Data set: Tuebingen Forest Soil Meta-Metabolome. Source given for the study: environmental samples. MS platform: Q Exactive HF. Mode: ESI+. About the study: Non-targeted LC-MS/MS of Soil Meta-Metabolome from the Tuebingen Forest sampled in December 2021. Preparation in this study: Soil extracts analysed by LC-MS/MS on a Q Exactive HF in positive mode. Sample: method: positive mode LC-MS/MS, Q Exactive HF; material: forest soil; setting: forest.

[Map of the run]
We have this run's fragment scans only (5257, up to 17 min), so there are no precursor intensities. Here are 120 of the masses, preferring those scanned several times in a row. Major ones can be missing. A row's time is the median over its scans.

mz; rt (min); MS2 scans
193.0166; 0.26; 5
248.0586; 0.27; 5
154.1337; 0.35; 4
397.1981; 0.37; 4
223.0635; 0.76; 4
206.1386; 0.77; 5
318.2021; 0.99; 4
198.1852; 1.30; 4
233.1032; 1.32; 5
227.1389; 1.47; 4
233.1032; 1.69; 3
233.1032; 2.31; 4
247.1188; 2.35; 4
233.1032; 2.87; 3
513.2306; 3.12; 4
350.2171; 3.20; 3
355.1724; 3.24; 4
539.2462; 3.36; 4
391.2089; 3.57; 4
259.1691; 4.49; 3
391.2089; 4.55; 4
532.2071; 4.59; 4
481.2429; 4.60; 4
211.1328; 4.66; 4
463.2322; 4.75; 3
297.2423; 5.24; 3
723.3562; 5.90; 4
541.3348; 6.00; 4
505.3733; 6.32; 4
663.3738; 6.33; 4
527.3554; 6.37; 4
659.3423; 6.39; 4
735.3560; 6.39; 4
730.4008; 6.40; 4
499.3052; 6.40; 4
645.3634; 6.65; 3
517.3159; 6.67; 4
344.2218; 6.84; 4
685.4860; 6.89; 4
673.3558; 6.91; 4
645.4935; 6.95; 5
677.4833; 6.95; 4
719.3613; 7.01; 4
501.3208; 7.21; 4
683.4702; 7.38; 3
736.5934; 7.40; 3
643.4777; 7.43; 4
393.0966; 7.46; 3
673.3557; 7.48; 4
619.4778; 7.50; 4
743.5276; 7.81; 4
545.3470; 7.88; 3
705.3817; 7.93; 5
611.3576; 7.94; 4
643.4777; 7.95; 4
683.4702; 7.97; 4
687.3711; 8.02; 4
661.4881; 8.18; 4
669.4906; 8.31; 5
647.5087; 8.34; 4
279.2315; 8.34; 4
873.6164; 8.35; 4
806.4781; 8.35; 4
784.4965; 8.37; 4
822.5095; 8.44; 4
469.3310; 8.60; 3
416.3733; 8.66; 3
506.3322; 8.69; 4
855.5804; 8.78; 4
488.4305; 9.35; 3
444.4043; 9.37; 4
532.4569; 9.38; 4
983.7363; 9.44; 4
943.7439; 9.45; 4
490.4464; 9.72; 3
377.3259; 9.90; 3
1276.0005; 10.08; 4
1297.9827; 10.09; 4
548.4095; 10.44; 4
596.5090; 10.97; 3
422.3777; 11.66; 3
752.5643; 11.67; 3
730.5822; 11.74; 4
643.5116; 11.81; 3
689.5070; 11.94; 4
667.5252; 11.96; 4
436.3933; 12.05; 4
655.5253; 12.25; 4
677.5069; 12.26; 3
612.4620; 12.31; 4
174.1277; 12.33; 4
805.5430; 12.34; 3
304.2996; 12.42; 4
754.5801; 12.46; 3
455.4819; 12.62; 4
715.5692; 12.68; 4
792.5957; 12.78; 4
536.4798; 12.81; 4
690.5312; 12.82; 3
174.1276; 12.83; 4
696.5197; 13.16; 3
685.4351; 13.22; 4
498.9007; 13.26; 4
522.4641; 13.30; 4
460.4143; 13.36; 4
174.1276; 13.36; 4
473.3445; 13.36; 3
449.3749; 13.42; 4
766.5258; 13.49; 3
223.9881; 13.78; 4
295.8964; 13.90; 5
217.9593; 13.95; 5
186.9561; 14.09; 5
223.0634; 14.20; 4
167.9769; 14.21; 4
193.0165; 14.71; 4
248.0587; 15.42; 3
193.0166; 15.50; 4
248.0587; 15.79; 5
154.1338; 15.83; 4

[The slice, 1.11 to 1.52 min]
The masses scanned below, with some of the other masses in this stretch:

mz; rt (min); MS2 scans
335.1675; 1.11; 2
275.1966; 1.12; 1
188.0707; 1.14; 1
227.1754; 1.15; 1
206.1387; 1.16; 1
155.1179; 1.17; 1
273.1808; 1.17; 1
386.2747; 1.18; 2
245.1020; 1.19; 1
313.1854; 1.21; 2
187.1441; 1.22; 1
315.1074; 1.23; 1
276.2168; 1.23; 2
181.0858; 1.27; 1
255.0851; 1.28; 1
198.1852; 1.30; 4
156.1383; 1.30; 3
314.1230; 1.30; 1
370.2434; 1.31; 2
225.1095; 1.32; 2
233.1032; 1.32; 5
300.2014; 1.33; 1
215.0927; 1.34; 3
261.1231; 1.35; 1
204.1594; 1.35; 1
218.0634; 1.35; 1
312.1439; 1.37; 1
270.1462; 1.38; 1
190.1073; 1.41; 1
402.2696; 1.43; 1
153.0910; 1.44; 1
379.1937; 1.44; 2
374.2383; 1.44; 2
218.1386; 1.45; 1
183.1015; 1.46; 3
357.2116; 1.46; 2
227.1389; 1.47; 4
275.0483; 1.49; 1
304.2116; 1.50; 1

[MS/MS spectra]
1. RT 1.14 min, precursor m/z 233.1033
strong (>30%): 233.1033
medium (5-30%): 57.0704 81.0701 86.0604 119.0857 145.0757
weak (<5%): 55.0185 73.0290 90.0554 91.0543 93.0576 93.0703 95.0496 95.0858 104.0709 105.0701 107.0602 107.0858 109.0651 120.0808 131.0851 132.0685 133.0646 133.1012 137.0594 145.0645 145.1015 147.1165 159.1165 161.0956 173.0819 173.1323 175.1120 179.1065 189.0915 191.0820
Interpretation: Ion C11H13N4O2+, likely [M+H]+ of C11H12N4O2; structure open. This scan alone may not settle the call. Estimated probability 0.88.
Ranked candidates for C11H12N4O2 [M+H]+:
- 3-[1-(4-aminophenyl)triazol-4-yl]propanoic acid, Nc1ccc(-n2cc(CCC(=O)O)nn2)cc1 0.16
- not listed 0.84
Assigned peaks:
- m/z 55.0185 C3H3O+
- m/z 57.0704 C4H9+
- m/z 73.0290 C3H5O2+
- m/z 81.0701 C6H9+
- m/z 86.0604 C4H8NO+
- m/z 90.0554 C3H8NO2+
- m/z 91.0543 C7H7+
- m/z 93.0576 C6H7N+•
- m/z 93.0703 C7H9+
- m/z 95.0496 C6H7O+
- m/z 95.0858 C7H11+
- m/z 105.0701 C8H9+
- m/z 107.0602 C6H7N2+
- m/z 107.0858 C8H11+
- m/z 109.0651 C7H9O+
- m/z 119.0857 C9H11+
- m/z 120.0808 C8H10N+
- m/z 132.0685 C8H8N2+•
- m/z 133.0646 C9H9O+
- m/z 137.0594 C8H9O2+ (loss of C3H4N4)
- m/z 145.0757 C9H9N2+ (loss of C2H4N2O2)
- m/z 173.0819 C9H9N4+ (loss of C2H4O2)
- m/z 179.1065 C9H13N3O+•
- m/z 191.0820 C10H11N2O2+ (loss of CH2N2)
- m/z 233.1033 C11H13N4O2+ precursor

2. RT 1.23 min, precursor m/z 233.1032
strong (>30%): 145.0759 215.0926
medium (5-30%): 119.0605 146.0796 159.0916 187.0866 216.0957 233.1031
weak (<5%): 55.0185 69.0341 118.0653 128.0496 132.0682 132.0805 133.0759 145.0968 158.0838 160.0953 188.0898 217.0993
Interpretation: Ion C11H13N4O2+, likely [M+H]+ of C11H12N4O2; structure open. Estimated probability 0.99.
Ranked candidates for C11H12N4O2 [M+H]+:
- 3-[1-(4-aminophenyl)triazol-4-yl]propanoic acid, Nc1ccc(-n2cc(CCC(=O)O)nn2)cc1 0.11
- not listed 0.89
Assigned peaks:
- m/z 119.0605 C7H7N2+
- m/z 145.0759 C9H9N2+ (loss of C2H4N2O2)
- m/z 159.0916 C10H11N2+ (loss of CH2N2O2)
- m/z 215.0926 C11H11N4O+ (loss of H2O)
- m/z 233.1031 C11H13N4O2+ precursor

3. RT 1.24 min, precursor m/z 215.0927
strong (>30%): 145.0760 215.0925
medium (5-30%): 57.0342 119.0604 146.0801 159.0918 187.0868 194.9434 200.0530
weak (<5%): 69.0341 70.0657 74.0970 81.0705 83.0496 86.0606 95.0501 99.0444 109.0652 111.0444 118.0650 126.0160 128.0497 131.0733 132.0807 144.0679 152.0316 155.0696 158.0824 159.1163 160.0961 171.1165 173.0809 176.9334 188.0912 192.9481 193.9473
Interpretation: Composition C11H11N4O+; not identified further. This ion alone may not settle the call. Estimated probability 0.97.
Assigned peaks:
- m/z 57.0342 C3H5O+
- m/z 118.0650 C8H8N+ (loss of C3H3N3O)
- m/z 119.0604 C7H7N2+ (loss of C4H4N2O)
- m/z 128.0497 C9H6N+ (loss of C2H5N3O)
- m/z 145.0760 C9H9N2+ (loss of C2H2N2O)
- m/z 159.0918 C10H11N2+ (loss of CN2O)
- m/z 215.0925 C11H11N4O+ precursor

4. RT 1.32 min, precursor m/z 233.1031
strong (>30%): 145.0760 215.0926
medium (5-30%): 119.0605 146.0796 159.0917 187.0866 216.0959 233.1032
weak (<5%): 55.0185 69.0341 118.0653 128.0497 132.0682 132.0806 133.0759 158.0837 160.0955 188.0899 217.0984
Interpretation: Ion C11H13N4O2+, likely [M+H]+ of C11H12N4O2; structure open. Estimated probability 0.90.
Ranked candidates for C11H12N4O2 [M+H]+:
- 3-[1-(4-aminophenyl)triazol-4-yl]propanoic acid, Nc1ccc(-n2cc(CCC(=O)O)nn2)cc1 0.17
- not listed 0.83
Assigned peaks:
- m/z 119.0605 C7H7N2+
- m/z 145.0760 C9H9N2+ (loss of C2H4N2O2)
- m/z 159.0917 C10H11N2+ (loss of CH2N2O2)
- m/z 215.0926 C11H11N4O+ (loss of H2O)
- m/z 233.1032 C11H13N4O2+ precursor

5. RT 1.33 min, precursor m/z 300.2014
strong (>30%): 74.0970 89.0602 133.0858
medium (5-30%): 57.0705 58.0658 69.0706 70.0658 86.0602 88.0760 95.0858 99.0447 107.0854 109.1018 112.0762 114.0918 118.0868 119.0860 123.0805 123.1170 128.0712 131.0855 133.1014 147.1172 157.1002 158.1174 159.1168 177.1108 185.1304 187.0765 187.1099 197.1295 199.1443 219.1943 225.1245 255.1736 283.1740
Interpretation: Composition C12H30NO7+; not identified further. This scan alone may not settle the call. Estimated probability 0.97.
Assigned peaks:
- m/z 57.0705 C4H9+
- m/z 69.0706 C5H9+
- m/z 89.0602 C4H9O2+
- m/z 95.0858 C7H11+
- m/z 99.0447 C5H7O2+
- m/z 107.0854 C8H11+
- m/z 109.1018 C8H13+
- m/z 119.0860 C9H11+
- m/z 123.0805 C8H11O+
- m/z 158.1174 C8H16NO2+

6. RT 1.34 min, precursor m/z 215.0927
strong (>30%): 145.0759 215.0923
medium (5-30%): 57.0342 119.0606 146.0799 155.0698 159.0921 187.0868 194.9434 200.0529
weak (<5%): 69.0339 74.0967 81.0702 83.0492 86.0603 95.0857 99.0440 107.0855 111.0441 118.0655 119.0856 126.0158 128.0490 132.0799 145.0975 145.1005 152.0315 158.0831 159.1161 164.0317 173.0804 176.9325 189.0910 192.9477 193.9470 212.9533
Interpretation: Composition C11H11N4O+; not identified further. This ion alone may not settle the call. Estimated probability 0.97.
Assigned peaks:
- m/z 57.0342 C3H5O+
- m/z 118.0655 C8H8N+ (loss of C3H3N3O)
- m/z 119.0606 C7H7N2+ (loss of C4H4N2O)
- m/z 145.0759 C9H9N2+ (loss of C2H2N2O)
- m/z 159.0921 C10H11N2+ (loss of CN2O)
- m/z 215.0923 C11H11N4O+ precursor

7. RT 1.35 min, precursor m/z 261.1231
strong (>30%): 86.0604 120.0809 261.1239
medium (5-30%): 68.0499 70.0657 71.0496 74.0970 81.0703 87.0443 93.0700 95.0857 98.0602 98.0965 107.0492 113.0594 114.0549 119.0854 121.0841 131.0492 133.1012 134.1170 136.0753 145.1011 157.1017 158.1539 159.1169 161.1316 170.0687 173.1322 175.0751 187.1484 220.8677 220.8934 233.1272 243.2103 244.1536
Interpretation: Composition C14H17N2O3+; not identified further. Estimated probability 1.00.
Assigned peaks:
- m/z 68.0499 C4H6N+
- m/z 70.0657 C4H8N+
- m/z 71.0496 C4H7O+
- m/z 74.0970 C4H12N+
- m/z 81.0703 C6H9+
- m/z 86.0604 C4H8NO+
- m/z 87.0443 C4H7O2+
- m/z 93.0700 C7H9+
- m/z 95.0857 C7H11+
- m/z 98.0602 C5H8NO+
- m/z 98.0965 C6H12N+
- m/z 107.0492 C7H7O+
- m/z 113.0594 C6H9O2+
- m/z 114.0549 C5H8NO2+
- m/z 119.0854 C9H11+
- m/z 120.0809 C8H10N+
- m/z 131.0492 C9H7O+
- m/z 136.0753 C8H10NO+
- m/z 157.1017 C12H13+
- m/z 170.0687 C7H10N2O3+•
- m/z 173.1322 C13H17+ (loss of CN2O3)
- m/z 175.0751 C11H11O2+ (loss of C3H6N2O)
- m/z 261.1239 C14H17N2O3+ precursor

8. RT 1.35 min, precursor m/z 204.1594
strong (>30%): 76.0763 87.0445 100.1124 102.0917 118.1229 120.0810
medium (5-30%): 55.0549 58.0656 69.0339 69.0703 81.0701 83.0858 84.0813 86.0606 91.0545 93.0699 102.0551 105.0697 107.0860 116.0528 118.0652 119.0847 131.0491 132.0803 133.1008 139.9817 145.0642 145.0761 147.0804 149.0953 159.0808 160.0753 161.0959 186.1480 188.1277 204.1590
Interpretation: Ion C10H22NO3+, likely [M+H]+ of C10H21NO3; structure open. Estimated probability 0.84.
Ranked candidates for C10H21NO3 [M+H]+:
- 4-hydroxy-N-(6-hydroxyhexyl)butanamide, O=C(CCCO)NCCCCCCO 0.15
- not listed 0.85
Assigned peaks:
- m/z 55.0549 C4H7+
- m/z 58.0656 C3H8N+
- m/z 69.0339 C4H5O+
- m/z 69.0703 C5H9+
- m/z 76.0763 C3H10NO+
- m/z 81.0701 C6H9+
- m/z 83.0858 C6H11+
- m/z 84.0813 C5H10N+
- m/z 86.0606 C4H8NO+
- m/z 87.0445 C4H7O2+
- m/z 91.0545 C7H7+
- m/z 93.0699 C7H9+
- m/z 100.1124 C6H14N+
- m/z 102.0551 C4H8NO2+
- m/z 102.0917 C5H12NO+
- m/z 105.0697 C8H9+
- m/z 107.0860 C8H11+
- m/z 118.1229 C6H16NO+ (loss of C4H6O2)
- m/z 119.0847 C9H11+
- m/z 120.0810 C8H10N+
- m/z 188.1277 C9H18NO3+ (loss of CH4)
- m/z 204.1590 C10H22NO3+ precursor

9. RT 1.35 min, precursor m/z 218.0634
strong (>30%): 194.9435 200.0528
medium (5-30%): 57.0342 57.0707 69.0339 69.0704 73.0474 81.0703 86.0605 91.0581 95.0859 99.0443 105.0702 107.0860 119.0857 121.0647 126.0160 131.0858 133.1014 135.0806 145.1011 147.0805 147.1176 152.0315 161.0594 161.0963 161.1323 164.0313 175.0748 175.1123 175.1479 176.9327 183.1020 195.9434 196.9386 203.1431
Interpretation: Composition C6H13NNaO6+; not identified further. This ion alone may not settle the call. Some main peaks are unassigned, so the spectrum may be mixed.

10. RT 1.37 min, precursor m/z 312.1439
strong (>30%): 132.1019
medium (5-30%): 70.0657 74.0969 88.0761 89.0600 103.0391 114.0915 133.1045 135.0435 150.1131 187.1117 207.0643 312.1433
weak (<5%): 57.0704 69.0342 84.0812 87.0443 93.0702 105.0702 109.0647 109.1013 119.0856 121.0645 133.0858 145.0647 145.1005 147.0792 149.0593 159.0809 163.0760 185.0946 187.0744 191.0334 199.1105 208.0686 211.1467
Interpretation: Ion C15H22NO6+, likely [M+H]+ of C15H21NO6; structure open. Estimated probability 0.82.
Ranked candidates for C15H21NO6 [M+H]+:
- O=C(C=Cc1ccc(O)c(O)c1)OCCN(CCO)CCO (in silico) 0.19
- CC(=O)Oc1ccccc1C(=O)OCCN(CCO)CCO (in silico) 0.03
- not listed 0.78
Assigned peaks:
- m/z 70.0657 C4H8N+
- m/z 74.0969 C4H12N+
- m/z 84.0812 C5H10N+
- m/z 88.0761 C4H10NO+
- m/z 89.0600 C4H9O2+
- m/z 103.0391 C4H7O3+
- m/z 114.0915 C6H12NO+
- m/z 121.0645 C8H9O+
- m/z 132.1019 C6H14NO2+
- m/z 135.0435 C8H7O2+
- m/z 150.1131 C6H16NO3+
- m/z 187.1117 C13H15O+
- m/z 312.1433 C15H22NO6+ precursor

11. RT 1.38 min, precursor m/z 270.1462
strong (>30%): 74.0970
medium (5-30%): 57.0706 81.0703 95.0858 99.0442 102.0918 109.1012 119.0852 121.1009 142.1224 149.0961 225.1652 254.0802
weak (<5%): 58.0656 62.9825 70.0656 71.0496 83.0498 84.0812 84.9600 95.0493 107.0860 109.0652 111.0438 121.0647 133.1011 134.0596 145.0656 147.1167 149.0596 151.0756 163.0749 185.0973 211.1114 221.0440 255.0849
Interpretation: Small ions: 149.0961 C10H13O+, 142.1224 C8H16NO+, 119.0852 C9H11+, 109.1012 C8H13+, 102.0918 C5H12NO+, 99.0442 C5H7O2+, 95.0858 C7H11+, 81.0703 C6H9+.

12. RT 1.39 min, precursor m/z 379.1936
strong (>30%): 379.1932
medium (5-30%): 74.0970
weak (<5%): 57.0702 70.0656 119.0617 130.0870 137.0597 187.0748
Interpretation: Composition C15H32NaO9+; not identified further. This ion alone may not settle the call.

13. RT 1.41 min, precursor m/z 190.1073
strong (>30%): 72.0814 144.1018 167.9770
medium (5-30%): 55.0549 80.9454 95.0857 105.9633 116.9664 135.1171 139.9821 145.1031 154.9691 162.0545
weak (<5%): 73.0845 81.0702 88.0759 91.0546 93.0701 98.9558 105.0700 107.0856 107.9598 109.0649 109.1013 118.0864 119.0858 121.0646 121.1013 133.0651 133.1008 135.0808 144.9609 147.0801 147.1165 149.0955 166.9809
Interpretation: Composition C8H16NO4+; not identified further. Estimated probability 1.00.
Assigned peaks:
- m/z 55.0549 C4H7+
- m/z 72.0814 C4H10N+
- m/z 93.0701 C7H9+
- m/z 95.0857 C7H11+ (loss of CH5NO4)
- m/z 144.1018 C7H14NO2+ (loss of CH2O2)

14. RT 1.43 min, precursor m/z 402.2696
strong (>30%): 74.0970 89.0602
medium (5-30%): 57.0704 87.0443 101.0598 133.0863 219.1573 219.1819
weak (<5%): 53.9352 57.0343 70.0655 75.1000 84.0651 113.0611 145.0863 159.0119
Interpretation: Composition C17H40NO9+; not identified further. This scan alone may not settle the call. Estimated probability 0.95.
Assigned peaks:
- m/z 57.0704 C4H9+
- m/z 87.0443 C4H7O2+
- m/z 89.0602 C4H9O2+
- m/z 101.0598 C5H9O2+

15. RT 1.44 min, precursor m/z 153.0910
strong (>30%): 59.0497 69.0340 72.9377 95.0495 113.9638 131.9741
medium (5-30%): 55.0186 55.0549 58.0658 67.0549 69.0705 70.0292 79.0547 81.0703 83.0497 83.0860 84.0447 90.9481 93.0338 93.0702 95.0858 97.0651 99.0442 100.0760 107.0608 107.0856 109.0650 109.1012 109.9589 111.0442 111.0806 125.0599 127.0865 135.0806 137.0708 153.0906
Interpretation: Ion C9H13O2+, likely [M+H]+ of C9H12O2; structure open. Some main peaks are unassigned, so the spectrum may be mixed.

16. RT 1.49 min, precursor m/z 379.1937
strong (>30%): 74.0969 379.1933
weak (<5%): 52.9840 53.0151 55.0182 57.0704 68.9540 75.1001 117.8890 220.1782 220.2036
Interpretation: Composition C15H32NaO9+; not identified further. This ion alone may not settle the call.

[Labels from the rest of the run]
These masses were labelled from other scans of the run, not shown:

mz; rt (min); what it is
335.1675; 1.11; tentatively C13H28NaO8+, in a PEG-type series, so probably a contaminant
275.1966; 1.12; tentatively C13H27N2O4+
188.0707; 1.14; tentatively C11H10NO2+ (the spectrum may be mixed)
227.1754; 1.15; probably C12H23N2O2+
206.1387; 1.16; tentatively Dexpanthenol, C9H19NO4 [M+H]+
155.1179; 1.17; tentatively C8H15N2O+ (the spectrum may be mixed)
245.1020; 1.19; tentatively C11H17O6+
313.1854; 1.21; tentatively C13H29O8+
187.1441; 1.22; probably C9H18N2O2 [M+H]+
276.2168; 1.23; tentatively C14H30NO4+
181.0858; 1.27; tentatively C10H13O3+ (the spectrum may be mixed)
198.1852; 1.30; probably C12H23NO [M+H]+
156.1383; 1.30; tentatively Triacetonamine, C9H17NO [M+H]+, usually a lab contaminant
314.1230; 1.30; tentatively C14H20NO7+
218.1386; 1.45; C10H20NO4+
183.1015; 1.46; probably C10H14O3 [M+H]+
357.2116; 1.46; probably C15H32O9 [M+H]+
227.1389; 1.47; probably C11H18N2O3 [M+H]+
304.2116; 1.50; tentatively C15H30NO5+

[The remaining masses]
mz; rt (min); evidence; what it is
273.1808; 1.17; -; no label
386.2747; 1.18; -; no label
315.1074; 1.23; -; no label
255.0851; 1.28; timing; probably [M+Na]+ of the molecule that gives 233.1032 (C11H12N4O2)
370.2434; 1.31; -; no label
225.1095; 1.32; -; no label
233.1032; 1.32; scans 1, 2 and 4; probably C11H12N4O2 [M+H]+
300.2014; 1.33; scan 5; probably C12H30NO7+, in a PEG-type series, so probably a contaminant
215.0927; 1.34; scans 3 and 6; probably C11H11N4O+
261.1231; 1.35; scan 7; C14H17N2O3+
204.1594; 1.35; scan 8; probably C10H21NO3 [M+H]+
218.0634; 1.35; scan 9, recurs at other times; probably C6H13NNaO6+ (the spectrum may be mixed) (perhaps background, or a peak's tail)
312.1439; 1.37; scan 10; probably C15H21NO6 [M+H]+
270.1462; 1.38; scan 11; no label
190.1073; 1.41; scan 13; C8H16NO4+
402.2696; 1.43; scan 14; probably C17H40NO9+
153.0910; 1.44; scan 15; probably C9H12O2 [M+H]+ (the spectrum may be mixed)
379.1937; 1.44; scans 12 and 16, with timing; probably [M+Na]+ of the molecule that gives 357.2116 (C15H32O9)
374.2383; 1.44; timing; probably [M+NH4]+ of the molecule that gives 357.2116 (C15H32O9)
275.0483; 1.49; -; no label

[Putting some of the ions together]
- At 1.32 min, 2 masses probably come from one molecule, C11H12N4O2: 233.1032 [M+H]+ and 255.0851 [M+Na]+.
- At 1.46 min, 3 masses probably come from one molecule, C15H32O9: 357.2116 [M+H]+, 379.1937 [M+Na]+ and 374.2383 [M+NH4]+.